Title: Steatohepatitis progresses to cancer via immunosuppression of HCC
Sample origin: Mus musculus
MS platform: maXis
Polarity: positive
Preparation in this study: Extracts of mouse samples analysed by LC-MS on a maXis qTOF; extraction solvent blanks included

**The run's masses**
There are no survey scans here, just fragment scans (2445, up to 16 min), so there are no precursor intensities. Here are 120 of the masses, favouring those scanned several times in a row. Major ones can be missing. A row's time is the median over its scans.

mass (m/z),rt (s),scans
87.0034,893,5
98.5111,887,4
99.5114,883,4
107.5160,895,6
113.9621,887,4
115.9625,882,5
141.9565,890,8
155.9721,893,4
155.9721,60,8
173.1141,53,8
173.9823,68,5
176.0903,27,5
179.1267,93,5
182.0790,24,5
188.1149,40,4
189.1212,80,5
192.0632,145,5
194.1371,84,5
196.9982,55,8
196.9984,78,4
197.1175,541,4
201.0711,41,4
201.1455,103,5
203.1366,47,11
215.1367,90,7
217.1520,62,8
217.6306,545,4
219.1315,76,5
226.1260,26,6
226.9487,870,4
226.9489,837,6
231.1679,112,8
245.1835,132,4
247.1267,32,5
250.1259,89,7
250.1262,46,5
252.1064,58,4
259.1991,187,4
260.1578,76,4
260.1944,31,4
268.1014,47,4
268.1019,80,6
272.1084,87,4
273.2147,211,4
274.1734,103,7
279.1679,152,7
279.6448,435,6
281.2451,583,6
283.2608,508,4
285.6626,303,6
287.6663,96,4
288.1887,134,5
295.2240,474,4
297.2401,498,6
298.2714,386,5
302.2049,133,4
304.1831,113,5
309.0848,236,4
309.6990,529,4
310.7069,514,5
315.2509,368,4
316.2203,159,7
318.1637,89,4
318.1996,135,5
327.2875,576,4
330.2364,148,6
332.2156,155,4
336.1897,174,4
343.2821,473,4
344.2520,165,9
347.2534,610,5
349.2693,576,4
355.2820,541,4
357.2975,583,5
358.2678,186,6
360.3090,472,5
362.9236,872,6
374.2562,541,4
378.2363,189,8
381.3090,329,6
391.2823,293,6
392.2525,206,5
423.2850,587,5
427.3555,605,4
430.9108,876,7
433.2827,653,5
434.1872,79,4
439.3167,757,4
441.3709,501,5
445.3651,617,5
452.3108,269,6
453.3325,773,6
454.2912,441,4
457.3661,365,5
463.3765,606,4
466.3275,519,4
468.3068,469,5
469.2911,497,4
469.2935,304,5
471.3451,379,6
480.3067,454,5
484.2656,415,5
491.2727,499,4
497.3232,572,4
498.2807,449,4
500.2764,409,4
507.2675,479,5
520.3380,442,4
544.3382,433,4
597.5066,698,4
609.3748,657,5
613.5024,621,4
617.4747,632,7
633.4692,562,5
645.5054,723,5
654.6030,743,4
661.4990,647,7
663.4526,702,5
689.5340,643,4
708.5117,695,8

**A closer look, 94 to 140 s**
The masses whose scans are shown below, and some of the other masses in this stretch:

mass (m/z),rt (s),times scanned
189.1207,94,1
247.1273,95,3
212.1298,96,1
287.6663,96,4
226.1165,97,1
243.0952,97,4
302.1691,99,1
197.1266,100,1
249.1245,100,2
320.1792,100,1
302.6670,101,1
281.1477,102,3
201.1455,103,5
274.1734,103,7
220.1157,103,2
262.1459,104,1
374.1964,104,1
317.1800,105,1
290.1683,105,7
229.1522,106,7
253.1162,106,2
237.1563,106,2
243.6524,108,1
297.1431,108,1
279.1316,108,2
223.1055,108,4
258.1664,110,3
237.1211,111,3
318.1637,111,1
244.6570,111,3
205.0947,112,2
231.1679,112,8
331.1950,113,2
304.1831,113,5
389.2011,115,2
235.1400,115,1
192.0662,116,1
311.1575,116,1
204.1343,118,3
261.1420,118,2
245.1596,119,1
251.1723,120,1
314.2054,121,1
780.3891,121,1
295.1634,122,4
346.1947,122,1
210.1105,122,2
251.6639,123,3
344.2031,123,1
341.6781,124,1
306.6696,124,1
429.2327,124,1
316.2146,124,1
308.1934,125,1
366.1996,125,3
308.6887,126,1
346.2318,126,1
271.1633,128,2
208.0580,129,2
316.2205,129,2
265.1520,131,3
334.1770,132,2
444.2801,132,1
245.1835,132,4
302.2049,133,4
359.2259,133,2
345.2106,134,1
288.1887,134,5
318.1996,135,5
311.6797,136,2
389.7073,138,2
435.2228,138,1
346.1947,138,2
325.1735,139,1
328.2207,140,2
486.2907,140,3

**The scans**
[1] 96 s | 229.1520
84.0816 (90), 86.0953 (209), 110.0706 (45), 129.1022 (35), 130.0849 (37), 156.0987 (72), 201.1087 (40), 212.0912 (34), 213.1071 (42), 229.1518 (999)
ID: Best ion formula, uncertain: C11H21N2O3+. This scan alone may not settle the call.

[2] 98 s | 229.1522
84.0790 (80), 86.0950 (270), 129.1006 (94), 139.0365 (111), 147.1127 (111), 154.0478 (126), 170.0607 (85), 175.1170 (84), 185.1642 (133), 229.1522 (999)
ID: Best ion formula, uncertain: C11H21N2O3+. This scan alone may not settle the call.

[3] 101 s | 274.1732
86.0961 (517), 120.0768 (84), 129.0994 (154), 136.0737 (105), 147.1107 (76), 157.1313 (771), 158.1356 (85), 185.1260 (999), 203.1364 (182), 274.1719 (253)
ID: Ion C12H24N3O4+, likely [M+H]+ of C12H23N3O4; structure open. (p = 0.88).
Peak assignments:
  86.0961 = C5H12N+
  136.0737 = C8H10NO+
  147.1107 = C6H15N2O2+
  157.1313 = C8H17N2O+
  185.1260 = C9H17N2O2+ (loss of C3H7NO2)
  203.1364 = C9H19N2O3+ (loss of C3H5NO)
  274.1719 = C12H24N3O4+ precursor

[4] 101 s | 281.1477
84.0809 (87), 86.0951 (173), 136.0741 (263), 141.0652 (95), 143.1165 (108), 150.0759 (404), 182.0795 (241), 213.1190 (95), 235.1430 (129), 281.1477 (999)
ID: Tentatively Tyrosyl-Valine, CC(C)C(NC(=O)C(N)Cc1ccc(O)cc1)C(=O)O or a related isomer (C14H20N2O4, [M+H]+). This scan alone may not settle the call. (p = 0.67).
Peak assignments:
  84.0809 = C5H10N+
  86.0951 = C5H12N+
  136.0741 = C8H10NO+
  141.0652 = C6H9N2O2+
  143.1165 = C7H15N2O+
  150.0759 = C5H12NO4+
  182.0795 = C9H12NO3+ (loss of C5H9NO)
  235.1430 = C13H19N2O2+ (loss of CH2O2)
Candidates for C14H20N2O4 [M+H]+, with the chance of each:
  Tyrosyl-Valine, CC(C)C(NC(=O)C(N)Cc1ccc(O)cc1)C(=O)O: 19%
  other: 81%

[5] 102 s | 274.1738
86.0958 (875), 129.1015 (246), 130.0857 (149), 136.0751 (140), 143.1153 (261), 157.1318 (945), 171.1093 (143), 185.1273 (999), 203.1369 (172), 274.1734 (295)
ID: Ion C12H24N3O4+, likely [M+H]+ of C12H23N3O4; structure open. (p = 0.88).
Peak assignments:
  86.0958 = C5H12N+
  129.1015 = C6H13N2O+
  130.0857 = C6H12NO2+
  136.0751 = C8H10NO+
  143.1153 = C7H15N2O+
  157.1318 = C8H17N2O+
  185.1273 = C9H17N2O2+ (loss of C3H7NO2)
  203.1369 = C9H19N2O3+ (loss of C3H5NO)
  274.1734 = C12H24N3O4+ precursor

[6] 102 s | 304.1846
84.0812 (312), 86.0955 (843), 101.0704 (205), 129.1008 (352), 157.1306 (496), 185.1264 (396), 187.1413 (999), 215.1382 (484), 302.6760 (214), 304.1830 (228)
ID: Best ion formula, uncertain: C13H26N3O5+. (p = 0.61).
Peak assignments:
  84.0812 = C5H10N+
  86.0955 = C5H12N+
  101.0704 = C4H9N2O+
  129.1008 = C6H13N2O+
  185.1264 = C9H17N2O2+
  187.1413 = C9H19N2O2+
  215.1382 = C10H19N2O3+ (loss of C3H7NO2)
  304.1830 = C13H26N3O5+ precursor
Candidates for C13H25N3O5 [M+H]+, with the chance of each:
  Ala-Leu-Thr, CC(C)CC(NC(=O)C(C)N)C(=O)NC(C(=O)O)C(C)O: 8%
  Thr-Ile-Ala, CCC(C)C(NC(=O)C(N)C(C)O)C(=O)NC(C)C(=O)O: 6%
  Ala-Ile-Thr, CCC(C)C(NC(=O)C(C)N)C(=O)NC(C(=O)O)C(C)O: 4%
  other: 82%

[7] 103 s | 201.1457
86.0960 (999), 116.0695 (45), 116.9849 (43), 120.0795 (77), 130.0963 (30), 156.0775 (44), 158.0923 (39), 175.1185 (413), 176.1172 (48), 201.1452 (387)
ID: Formula: undetermined. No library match.

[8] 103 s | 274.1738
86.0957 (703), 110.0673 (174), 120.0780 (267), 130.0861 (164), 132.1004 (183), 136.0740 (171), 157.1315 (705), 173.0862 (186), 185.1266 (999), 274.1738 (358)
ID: Ion C12H24N3O4+, likely [M+H]+ of C12H23N3O4; structure open. (p = 0.86).
Peak assignments:
  86.0957 = C5H12N+
  130.0861 = C6H12NO2+
  132.1004 = C6H14NO2+
  136.0740 = C8H10NO+
  157.1315 = C8H17N2O+
  185.1266 = C9H17N2O2+ (loss of C3H7NO2)
  274.1738 = C12H24N3O4+ precursor

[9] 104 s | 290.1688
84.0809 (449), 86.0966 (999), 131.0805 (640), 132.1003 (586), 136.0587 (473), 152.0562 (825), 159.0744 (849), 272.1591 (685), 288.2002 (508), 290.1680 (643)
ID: Best ion formula, uncertain: C12H24N3O5+. (p = 0.64).
Peak assignments:
  84.0809 = C5H10N+
  86.0966 = C5H12N+
  131.0805 = C5H11N2O2+
  132.1003 = C6H14NO2+
  136.0587 = C4H10NO4+
  159.0744 = C6H11N2O3+
  272.1591 = C12H22N3O4+ (loss of H2O)
  290.1680 = C12H24N3O5+ precursor
Candidates for C12H23N3O5 [M+H]+, with the chance of each:
  Ala-Ser-Ile, CCC(C)C(NC(=O)C(CO)NC(=O)C(C)N)C(=O)O: 7%
  Ile-Ser-Ala, CCC(C)C(N)C(=O)NC(CO)C(=O)NC(C)C(=O)O: 5%
  Ser-Ala-Ile, CCC(C)C(NC(=O)C(C)NC(=O)C(N)CO)C(=O)O: 5%
  other: 83%

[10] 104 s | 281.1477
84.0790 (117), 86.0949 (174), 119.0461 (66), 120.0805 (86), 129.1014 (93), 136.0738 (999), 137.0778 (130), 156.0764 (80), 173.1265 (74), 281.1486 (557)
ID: [M+H]+ of C14H20N2O4; probably Tyrosyl-Valine, CC(C)C(NC(=O)C(N)Cc1ccc(O)cc1)C(=O)O or a near isomer. (p = 0.80).
Peak assignments:
  84.0790 = C5H10N+
  86.0949 = C5H12N+
  120.0805 = C8H10N+
  129.1014 = C6H13N2O+
  136.0738 = C8H10NO+
  173.1265 = C8H17N2O2+
  281.1486 = C14H21N2O4+ precursor

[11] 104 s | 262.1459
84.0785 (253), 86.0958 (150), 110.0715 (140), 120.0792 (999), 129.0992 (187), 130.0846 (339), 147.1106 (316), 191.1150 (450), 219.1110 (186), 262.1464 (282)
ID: Small ions: 86.0958 C5H12N+. Formula: undetermined. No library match.

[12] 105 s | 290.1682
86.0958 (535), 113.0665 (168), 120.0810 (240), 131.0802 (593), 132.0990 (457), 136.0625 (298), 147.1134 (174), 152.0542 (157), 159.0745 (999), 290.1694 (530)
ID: Ion C12H24N3O5+, likely [M+H]+ of C12H23N3O5; structure open. This scan alone may not settle the call. (p = 0.91).
Peak assignments:
  86.0958 = C5H12N+
  131.0802 = C5H11N2O2+
  152.0542 = C4H10NO5+
  159.0745 = C6H11N2O3+
  290.1694 = C12H24N3O5+ precursor

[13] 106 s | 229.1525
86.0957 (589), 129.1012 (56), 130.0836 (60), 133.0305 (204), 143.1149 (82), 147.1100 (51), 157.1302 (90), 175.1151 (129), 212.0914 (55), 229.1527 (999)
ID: Ion C11H21N2O3+, likely [M+H]+ of C11H20N2O3; structure open. (p = 0.80). Class: Carboxylic acids and derivatives. This scan alone may not settle the call.
Peak assignments:
  86.0957 = C5H12N+
  129.1012 = C6H13N2O+
  229.1527 = C11H21N2O3+ precursor

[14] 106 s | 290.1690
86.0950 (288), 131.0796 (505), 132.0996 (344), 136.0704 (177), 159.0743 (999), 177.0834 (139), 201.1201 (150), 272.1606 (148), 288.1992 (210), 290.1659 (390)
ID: Ion C12H24N3O5+, likely [M+H]+ of C12H23N3O5; structure open. (p = 0.83).
Peak assignments:
  86.0950 = C5H12N+
  131.0796 = C5H11N2O2+
  132.0996 = C6H14NO2+
  136.0704 = C3H10N3O3+
  159.0743 = C6H11N2O3+
  201.1201 = C9H17N2O3+ (loss of C3H7NO2)
  290.1659 = C12H24N3O5+ precursor
Candidates for C12H23N3O5 [M+H]+, with the chance of each:
  Leu-Ser-Ala, CC(C)CC(N)C(=O)NC(CO)C(=O)NC(C)C(=O)O: 4%
  Gly-Thr-Leu, CC(C)CC(NC(=O)C(NC(=O)CN)C(C)O)C(=O)O: 4%
  Ala-Ser-Ile, CCC(C)C(NC(=O)C(CO)NC(=O)C(C)N)C(=O)O: 4%
  other: 88%

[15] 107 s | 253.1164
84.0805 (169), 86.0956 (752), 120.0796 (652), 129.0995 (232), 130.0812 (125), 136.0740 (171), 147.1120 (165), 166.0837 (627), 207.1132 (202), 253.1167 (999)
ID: [M+H]+ of C12H16N2O4; probably Ser-phe, NC(CO)C(=O)NC(Cc1ccccc1)C(=O)O or a near isomer. (p = 0.70).
Peak assignments:
  84.0805 = C5H10N+
  86.0956 = C5H12N+
  120.0796 = C8H10N+
  136.0740 = C8H10NO+
  166.0837 = C9H12NO2+ (loss of C3H5NO2)
  253.1167 = C12H17N2O4+ precursor

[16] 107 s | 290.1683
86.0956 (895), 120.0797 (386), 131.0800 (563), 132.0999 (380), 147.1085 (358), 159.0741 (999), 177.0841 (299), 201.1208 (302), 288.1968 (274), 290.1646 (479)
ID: Ion C12H24N3O5+, likely [M+H]+ of C12H23N3O5; structure open. This scan alone may not settle the call. (p = 0.89).
Peak assignments:
  86.0956 = C5H12N+
  120.0797 = C8H10N+
  131.0800 = C5H11N2O2+
  132.0999 = C6H14NO2+
  159.0741 = C6H11N2O3+
  177.0841 = C6H13N2O4+
  201.1208 = C9H17N2O3+ (loss of C3H7NO2)

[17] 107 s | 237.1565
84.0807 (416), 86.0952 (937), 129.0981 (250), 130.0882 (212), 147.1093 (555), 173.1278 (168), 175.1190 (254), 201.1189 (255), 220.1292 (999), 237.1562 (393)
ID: Precursor loses NH3 to 220.1292. Small ions: 86.0952 C5H12N+, 84.0807 C5H10N+. Formula: undetermined. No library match.

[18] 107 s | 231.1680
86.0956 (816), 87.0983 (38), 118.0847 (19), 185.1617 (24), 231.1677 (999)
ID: Tentatively H-Ile-Val-OH, CCC(C)C(N)C(=O)NC(C(=O)O)C(C)C or a related isomer (C11H22N2O3, [M+H]+). (p = 0.52).
Peak assignments:
  86.0956 = C5H12N+
  231.1677 = C11H23N2O3+ precursor

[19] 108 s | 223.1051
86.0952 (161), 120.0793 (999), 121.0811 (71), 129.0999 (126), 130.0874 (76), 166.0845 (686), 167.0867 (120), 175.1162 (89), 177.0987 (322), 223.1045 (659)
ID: [M+H]+ of C11H14N2O3: Glycyl-phenylalanine, NCC(=O)NC(Cc1ccccc1)C(=O)O, or an isomer much like it. (p = 0.95).
Peak assignments:
  86.0952 = C5H12N+
  120.0793 = C8H10N+
  166.0845 = C9H12NO2+ (loss of C2H3NO)
  223.1045 = C11H15N2O3+ precursor

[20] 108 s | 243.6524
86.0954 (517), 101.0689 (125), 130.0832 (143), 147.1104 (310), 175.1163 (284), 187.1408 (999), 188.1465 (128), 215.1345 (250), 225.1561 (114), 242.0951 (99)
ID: Formula: undetermined. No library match.

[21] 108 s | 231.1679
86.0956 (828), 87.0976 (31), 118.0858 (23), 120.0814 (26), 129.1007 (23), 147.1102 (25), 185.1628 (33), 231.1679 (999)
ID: Ion C11H23N2O3+, likely [M+H]+ of C11H22N2O3; structure open. (p = 1.00).
Peak assignments:
  86.0956 = C5H12N+
  185.1628 = C10H21N2O+ (loss of CH2O2)
  231.1679 = C11H23N2O3+ precursor
Candidates for C11H22N2O3 [M+H]+, with the chance of each:
  CCCCNCC(=O)NC(C(=O)O)C(C)C: 6%
  Leucylvaline, CC(C)CC(N)C(=O)NC(C(=O)O)C(C)C: 4%
  other: 90%

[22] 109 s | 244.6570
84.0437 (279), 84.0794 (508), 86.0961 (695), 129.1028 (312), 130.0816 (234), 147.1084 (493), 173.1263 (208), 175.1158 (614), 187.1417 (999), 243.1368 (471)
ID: Formula: undetermined. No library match.

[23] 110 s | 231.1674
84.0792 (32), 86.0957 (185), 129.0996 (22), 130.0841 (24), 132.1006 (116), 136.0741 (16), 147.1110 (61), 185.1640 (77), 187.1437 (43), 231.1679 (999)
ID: Ion C11H23N2O3+, likely [M+H]+ of C11H22N2O3; structure open. (p = 0.96).
Peak assignments:
  84.0792 = C5H10N+
  86.0957 = C5H12N+
  130.0841 = C6H12NO2+
  132.1006 = C6H14NO2+ (loss of C5H9NO)
  136.0741 = C8H10NO+
  147.1110 = C6H15N2O2+ (loss of C5H8O)
  185.1640 = C10H21N2O+ (loss of CH2O2)
  187.1437 = C9H19N2O2+ (loss of C2H4O)
  231.1679 = C11H23N2O3+ precursor

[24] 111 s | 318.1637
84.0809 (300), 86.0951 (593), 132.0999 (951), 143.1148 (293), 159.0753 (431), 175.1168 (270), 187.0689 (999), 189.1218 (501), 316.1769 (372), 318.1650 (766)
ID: Ion C13H24N3O6+, likely [M+H]+ of C13H23N3O6; structure open. (p = 0.94).
Peak assignments:
  84.0809 = C5H10N+
  86.0951 = C5H12N+
  132.0999 = C6H14NO2+
  159.0753 = C6H11N2O3+
  187.0689 = C7H11N2O4+
  189.1218 = C8H17N2O3+
  318.1650 = C13H24N3O6+ precursor

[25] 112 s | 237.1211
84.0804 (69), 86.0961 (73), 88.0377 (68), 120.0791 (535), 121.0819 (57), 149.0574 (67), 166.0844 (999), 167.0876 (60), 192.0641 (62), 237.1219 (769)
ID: Ion C12H17N2O3+, likely [M+H]+ of C12H16N2O3; structure open. (p = 0.95).
Peak assignments:
  84.0804 = C5H10N+
  86.0961 = C5H12N+
  88.0377 = C3H6NO2+
  120.0791 = C8H10N+
  149.0574 = C9H9O2+ (loss of C3H8N2O)
  166.0844 = C9H12NO2+ (loss of C3H5NO)
  192.0641 = C10H10NO3+ (loss of C2H7N)
  237.1219 = C12H17N2O3+ precursor
Candidates for C12H16N2O3 [M+H]+, with the chance of each:
  Ala-phe, CC(N)C(=O)NC(Cc1ccccc1)C(=O)O: 26%
  beta-Ala-Phe, NCCC(=O)NC(Cc1ccccc1)C(=O)O: 5%
  2-[[2-(methylamino)acetyl]amino]-3-phenylpropanoic acid, CNCC(=O)NC(Cc1ccccc1)C(=O)O (in silico): 3%
  other: 66%

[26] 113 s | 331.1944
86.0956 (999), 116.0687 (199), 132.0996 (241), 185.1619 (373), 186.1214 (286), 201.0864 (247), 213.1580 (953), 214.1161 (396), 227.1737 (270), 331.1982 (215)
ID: Ion C14H27N4O5+, likely [M+H]+ of C14H26N4O5; structure open. (p = 0.95).
Peak assignments:
  86.0956 = C5H12N+
  116.0687 = C5H10NO2+
  185.1619 = C10H21N2O+
  186.1214 = C8H16N3O2+
  201.0864 = C8H13N2O4+
  213.1580 = C11H21N2O2+
  214.1161 = C9H16N3O3+
  227.1737 = C12H23N2O2+
  331.1982 = C14H27N4O5+ precursor

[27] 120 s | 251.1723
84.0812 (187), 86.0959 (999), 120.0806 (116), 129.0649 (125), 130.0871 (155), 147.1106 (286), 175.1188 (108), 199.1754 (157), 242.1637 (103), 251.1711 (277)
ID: Small ions: 147.1106 C6H15N2O2+, 86.0959 C5H12N+, 84.0812 C5H10N+. Ranked ion formulas (unconfirmed): C14H23N2O2+ 0.11. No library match.

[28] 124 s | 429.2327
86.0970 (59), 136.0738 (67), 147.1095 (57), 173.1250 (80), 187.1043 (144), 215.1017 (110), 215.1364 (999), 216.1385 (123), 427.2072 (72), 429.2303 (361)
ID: Ion C19H33N4O7+, likely [M+H]+ of C19H32N4O7; structure open. (p = 0.90).
Peak assignments:
  136.0738 = C8H10NO+
  215.1017 = C9H15N2O4+
  215.1364 = C10H19N2O3+
  429.2303 = C19H33N4O7+ precursor
Candidates for C19H32N4O7 [M+H]+, with the chance of each:
  CC(C)C(N)C(=O)NC(CC(=O)O)C(=O)N1CCCC1C(=O)NC(C(=O)O)C(C)C (in silico): 6%
  CC(C)C(NC(=O)C1CCCN1C(=O)C(NC(=O)C(N)CC(=O)O)C(C)C)C(=O)O (in silico): 6%
  other: 88%

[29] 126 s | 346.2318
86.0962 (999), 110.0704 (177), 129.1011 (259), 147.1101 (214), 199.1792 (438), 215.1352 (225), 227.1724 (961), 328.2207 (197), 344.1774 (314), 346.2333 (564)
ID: Ion C16H32N3O5+, likely [M+H]+ of C16H31N3O5; structure open. (p = 0.95).
Peak assignments:
  86.0962 = C5H12N+
  110.0704 = C5H8N3+
  129.1011 = C6H13N2O+
  147.1101 = C6H15N2O2+
  199.1792 = C11H23N2O+
  227.1724 = C12H23N2O2+
  328.2207 = C16H30N3O4+ (loss of H2O)
  346.2333 = C16H32N3O5+ precursor

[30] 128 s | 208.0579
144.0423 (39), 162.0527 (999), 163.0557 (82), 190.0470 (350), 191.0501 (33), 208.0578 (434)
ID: Ion C10H10NO4+, likely [M+H]+ of C10H9NO4; structure open. (p = 0.98).
Peak assignments:
  162.0527 = C9H8NO2+ (loss of CH2O2)
  190.0470 = C10H8NO3+ (loss of H2O)
  208.0578 = C10H10NO4+ precursor
Candidates for C10H9NO4 [M+H]+, with the chance of each:
  2-(6-hydroxy-2-oxo-1,3-dihydroindol-3-yl)acetic acid, O=C(O)CC1C(=O)Nc2cc(O)ccc21: 8%
  2-(7-hydroxy-2-oxo-1,3-dihydroindol-3-yl)acetic acid, O=C(O)CC1C(=O)Nc2c(O)cccc21: 7%
  2-(5-hydroxy-2-oxo-1,3-dihydroindol-3-yl)acetic acid, O=C(O)CC1C(=O)Nc2ccc(O)cc21 (in silico): 5%
  other: 80%

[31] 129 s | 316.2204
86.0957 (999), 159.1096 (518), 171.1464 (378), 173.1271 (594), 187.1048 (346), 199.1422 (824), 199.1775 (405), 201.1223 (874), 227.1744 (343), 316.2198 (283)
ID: Ion C15H30N3O4+, likely [M+H]+ of C15H29N3O4; structure open. (p = 0.93).
Peak assignments:
  86.0957 = C5H12N+
  171.1464 = C9H19N2O+
  173.1271 = C8H17N2O2+
  187.1048 = C8H15N2O3+
  199.1422 = C10H19N2O2+
  199.1775 = C11H23N2O+
  201.1223 = C9H17N2O3+
  227.1744 = C12H23N2O2+ (loss of C3H7NO2)
  316.2198 = C15H30N3O4+ precursor

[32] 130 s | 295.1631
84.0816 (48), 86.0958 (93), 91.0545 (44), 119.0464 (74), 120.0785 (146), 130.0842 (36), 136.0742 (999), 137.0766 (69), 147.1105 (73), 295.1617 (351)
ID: Formula C15H22N2O4, ion [M+H]+. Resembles H-Tyr-Leu-OH (CC(C)CC(NC(=O)C(N)Cc1ccc(O)cc1)C(=O)O) but not peak for peak; possibly an isomer. The isomer H-Tyr-Ile-OH (CCC(C)C(NC(=O)C(N)Cc1ccc(O)cc1)C(=O)O) fits about as well.
Peak assignments:
  86.0958 = C5H12N+
  91.0545 = C7H7+
  120.0785 = C8H10N+
  130.0842 = C6H12NO2+
  136.0742 = C8H10NO+
  295.1617 = C15H23N2O4+ precursor

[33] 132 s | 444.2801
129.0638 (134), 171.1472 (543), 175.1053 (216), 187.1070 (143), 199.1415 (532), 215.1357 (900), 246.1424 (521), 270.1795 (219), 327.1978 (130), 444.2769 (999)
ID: Ion C20H38N5O6+, likely [M+H]+ of C20H37N5O6; structure open. (p = 0.84).
Peak assignments:
  129.0638 = C5H9N2O2+
  171.1472 = C9H19N2O+
  175.1053 = C7H15N2O3+
  187.1070 = C8H15N2O3+
  199.1415 = C10H19N2O2+
  246.1424 = C10H20N3O4+
  270.1795 = C13H24N3O3+
  327.1978 = C15H27N4O4+
  444.2769 = C20H38N5O6+ precursor
Candidates for C20H37N5O6 [M+H]+, with the chance of each:
  CC(NC(=O)C(NC(=O)C(N)C(C)C)C(C)C)C(=O)NCC(=O)NC(C(=O)O)C(C)C (in silico): 19%
  other: 81%

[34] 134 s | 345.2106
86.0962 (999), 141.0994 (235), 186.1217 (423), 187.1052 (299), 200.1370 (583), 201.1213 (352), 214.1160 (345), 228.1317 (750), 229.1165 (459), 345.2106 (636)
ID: Ion C15H29N4O5+, likely [M+H]+ of C15H28N4O5; structure open. (p = 0.97).
Peak assignments:
  86.0962 = C5H12N+
  186.1217 = C8H16N3O2+
  187.1052 = C8H15N2O3+
  200.1370 = C9H18N3O2+
  201.1213 = C9H17N2O3+
  214.1160 = C9H16N3O3+
  228.1317 = C10H18N3O3+
  229.1165 = C10H17N2O4+
  345.2106 = C15H29N4O5+ precursor

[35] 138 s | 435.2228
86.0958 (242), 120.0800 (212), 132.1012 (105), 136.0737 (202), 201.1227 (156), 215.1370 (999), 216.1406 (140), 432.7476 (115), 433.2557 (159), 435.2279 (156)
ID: Small ions: 120.0800 C8H10N+, 86.0958 C5H12N+. Formula: undetermined. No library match.

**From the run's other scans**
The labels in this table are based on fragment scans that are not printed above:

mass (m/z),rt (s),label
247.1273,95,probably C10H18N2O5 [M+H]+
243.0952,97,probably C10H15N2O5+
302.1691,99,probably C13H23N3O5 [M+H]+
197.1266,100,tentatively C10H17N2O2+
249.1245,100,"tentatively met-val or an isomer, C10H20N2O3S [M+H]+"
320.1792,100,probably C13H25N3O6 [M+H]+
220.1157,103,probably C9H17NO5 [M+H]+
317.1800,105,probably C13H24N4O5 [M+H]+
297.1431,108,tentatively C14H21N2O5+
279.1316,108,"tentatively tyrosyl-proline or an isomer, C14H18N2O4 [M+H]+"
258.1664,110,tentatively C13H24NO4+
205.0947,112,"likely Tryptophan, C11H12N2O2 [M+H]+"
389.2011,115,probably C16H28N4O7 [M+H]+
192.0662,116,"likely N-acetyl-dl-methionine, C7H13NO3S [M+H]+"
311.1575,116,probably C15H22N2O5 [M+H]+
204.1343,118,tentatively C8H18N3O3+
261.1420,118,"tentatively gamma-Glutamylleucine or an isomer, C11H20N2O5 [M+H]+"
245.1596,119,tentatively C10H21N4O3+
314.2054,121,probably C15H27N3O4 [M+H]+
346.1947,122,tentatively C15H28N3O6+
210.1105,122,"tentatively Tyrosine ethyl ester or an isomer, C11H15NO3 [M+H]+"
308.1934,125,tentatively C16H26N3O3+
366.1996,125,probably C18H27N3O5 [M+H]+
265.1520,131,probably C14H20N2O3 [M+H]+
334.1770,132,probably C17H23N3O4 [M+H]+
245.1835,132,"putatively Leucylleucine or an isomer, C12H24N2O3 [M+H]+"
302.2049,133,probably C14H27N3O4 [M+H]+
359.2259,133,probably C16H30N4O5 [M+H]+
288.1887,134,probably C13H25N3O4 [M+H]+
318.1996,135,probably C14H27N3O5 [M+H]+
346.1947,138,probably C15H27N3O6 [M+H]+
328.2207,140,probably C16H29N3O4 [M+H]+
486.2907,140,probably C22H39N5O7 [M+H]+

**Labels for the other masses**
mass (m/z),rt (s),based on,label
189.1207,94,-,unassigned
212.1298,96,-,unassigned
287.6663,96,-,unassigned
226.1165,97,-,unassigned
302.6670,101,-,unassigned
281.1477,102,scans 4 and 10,"likely Tyrosyl-Valine or an isomer, C14H20N2O4 [M+H]+"
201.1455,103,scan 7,unassigned
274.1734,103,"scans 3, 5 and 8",probably C12H23N3O4 [M+H]+
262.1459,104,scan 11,unassigned
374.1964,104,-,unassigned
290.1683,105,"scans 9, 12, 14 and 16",probably C12H23N3O5 [M+H]+
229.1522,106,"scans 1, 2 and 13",probably C11H20N2O3 [M+H]+
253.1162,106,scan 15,"likely Ser-phe or an isomer, C12H16N2O4 [M+H]+"
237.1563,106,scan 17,unassigned
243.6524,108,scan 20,unassigned
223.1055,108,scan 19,"Glycyl-phenylalanine or an isomer, C11H14N2O3 [M+H]+"
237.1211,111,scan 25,probably C12H16N2O3 [M+H]+
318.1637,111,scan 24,probably C13H23N3O6 [M+H]+
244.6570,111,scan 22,unassigned
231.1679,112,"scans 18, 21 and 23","tentatively H-Ile-Val-OH or an isomer, C11H22N2O3 [M+H]+"
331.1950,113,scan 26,probably C14H26N4O5 [M+H]+
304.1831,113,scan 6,tentatively C13H26N3O5+
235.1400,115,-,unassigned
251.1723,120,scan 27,unassigned
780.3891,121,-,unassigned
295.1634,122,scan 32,"tentatively H-Tyr-Leu-OH or an isomer, C15H22N2O4 [M+H]+"
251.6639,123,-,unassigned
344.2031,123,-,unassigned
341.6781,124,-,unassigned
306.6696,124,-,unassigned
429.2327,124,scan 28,probably C19H32N4O7 [M+H]+
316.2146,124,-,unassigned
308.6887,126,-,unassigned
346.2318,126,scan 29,probably C16H31N3O5 [M+H]+
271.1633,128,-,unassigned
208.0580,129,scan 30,probably C10H9NO4 [M+H]+
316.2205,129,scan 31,probably C15H29N3O4 [M+H]+
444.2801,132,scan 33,probably C20H37N5O6 [M+H]+
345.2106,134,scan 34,probably C15H28N4O5 [M+H]+
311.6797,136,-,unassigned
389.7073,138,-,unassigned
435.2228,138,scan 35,unassigned
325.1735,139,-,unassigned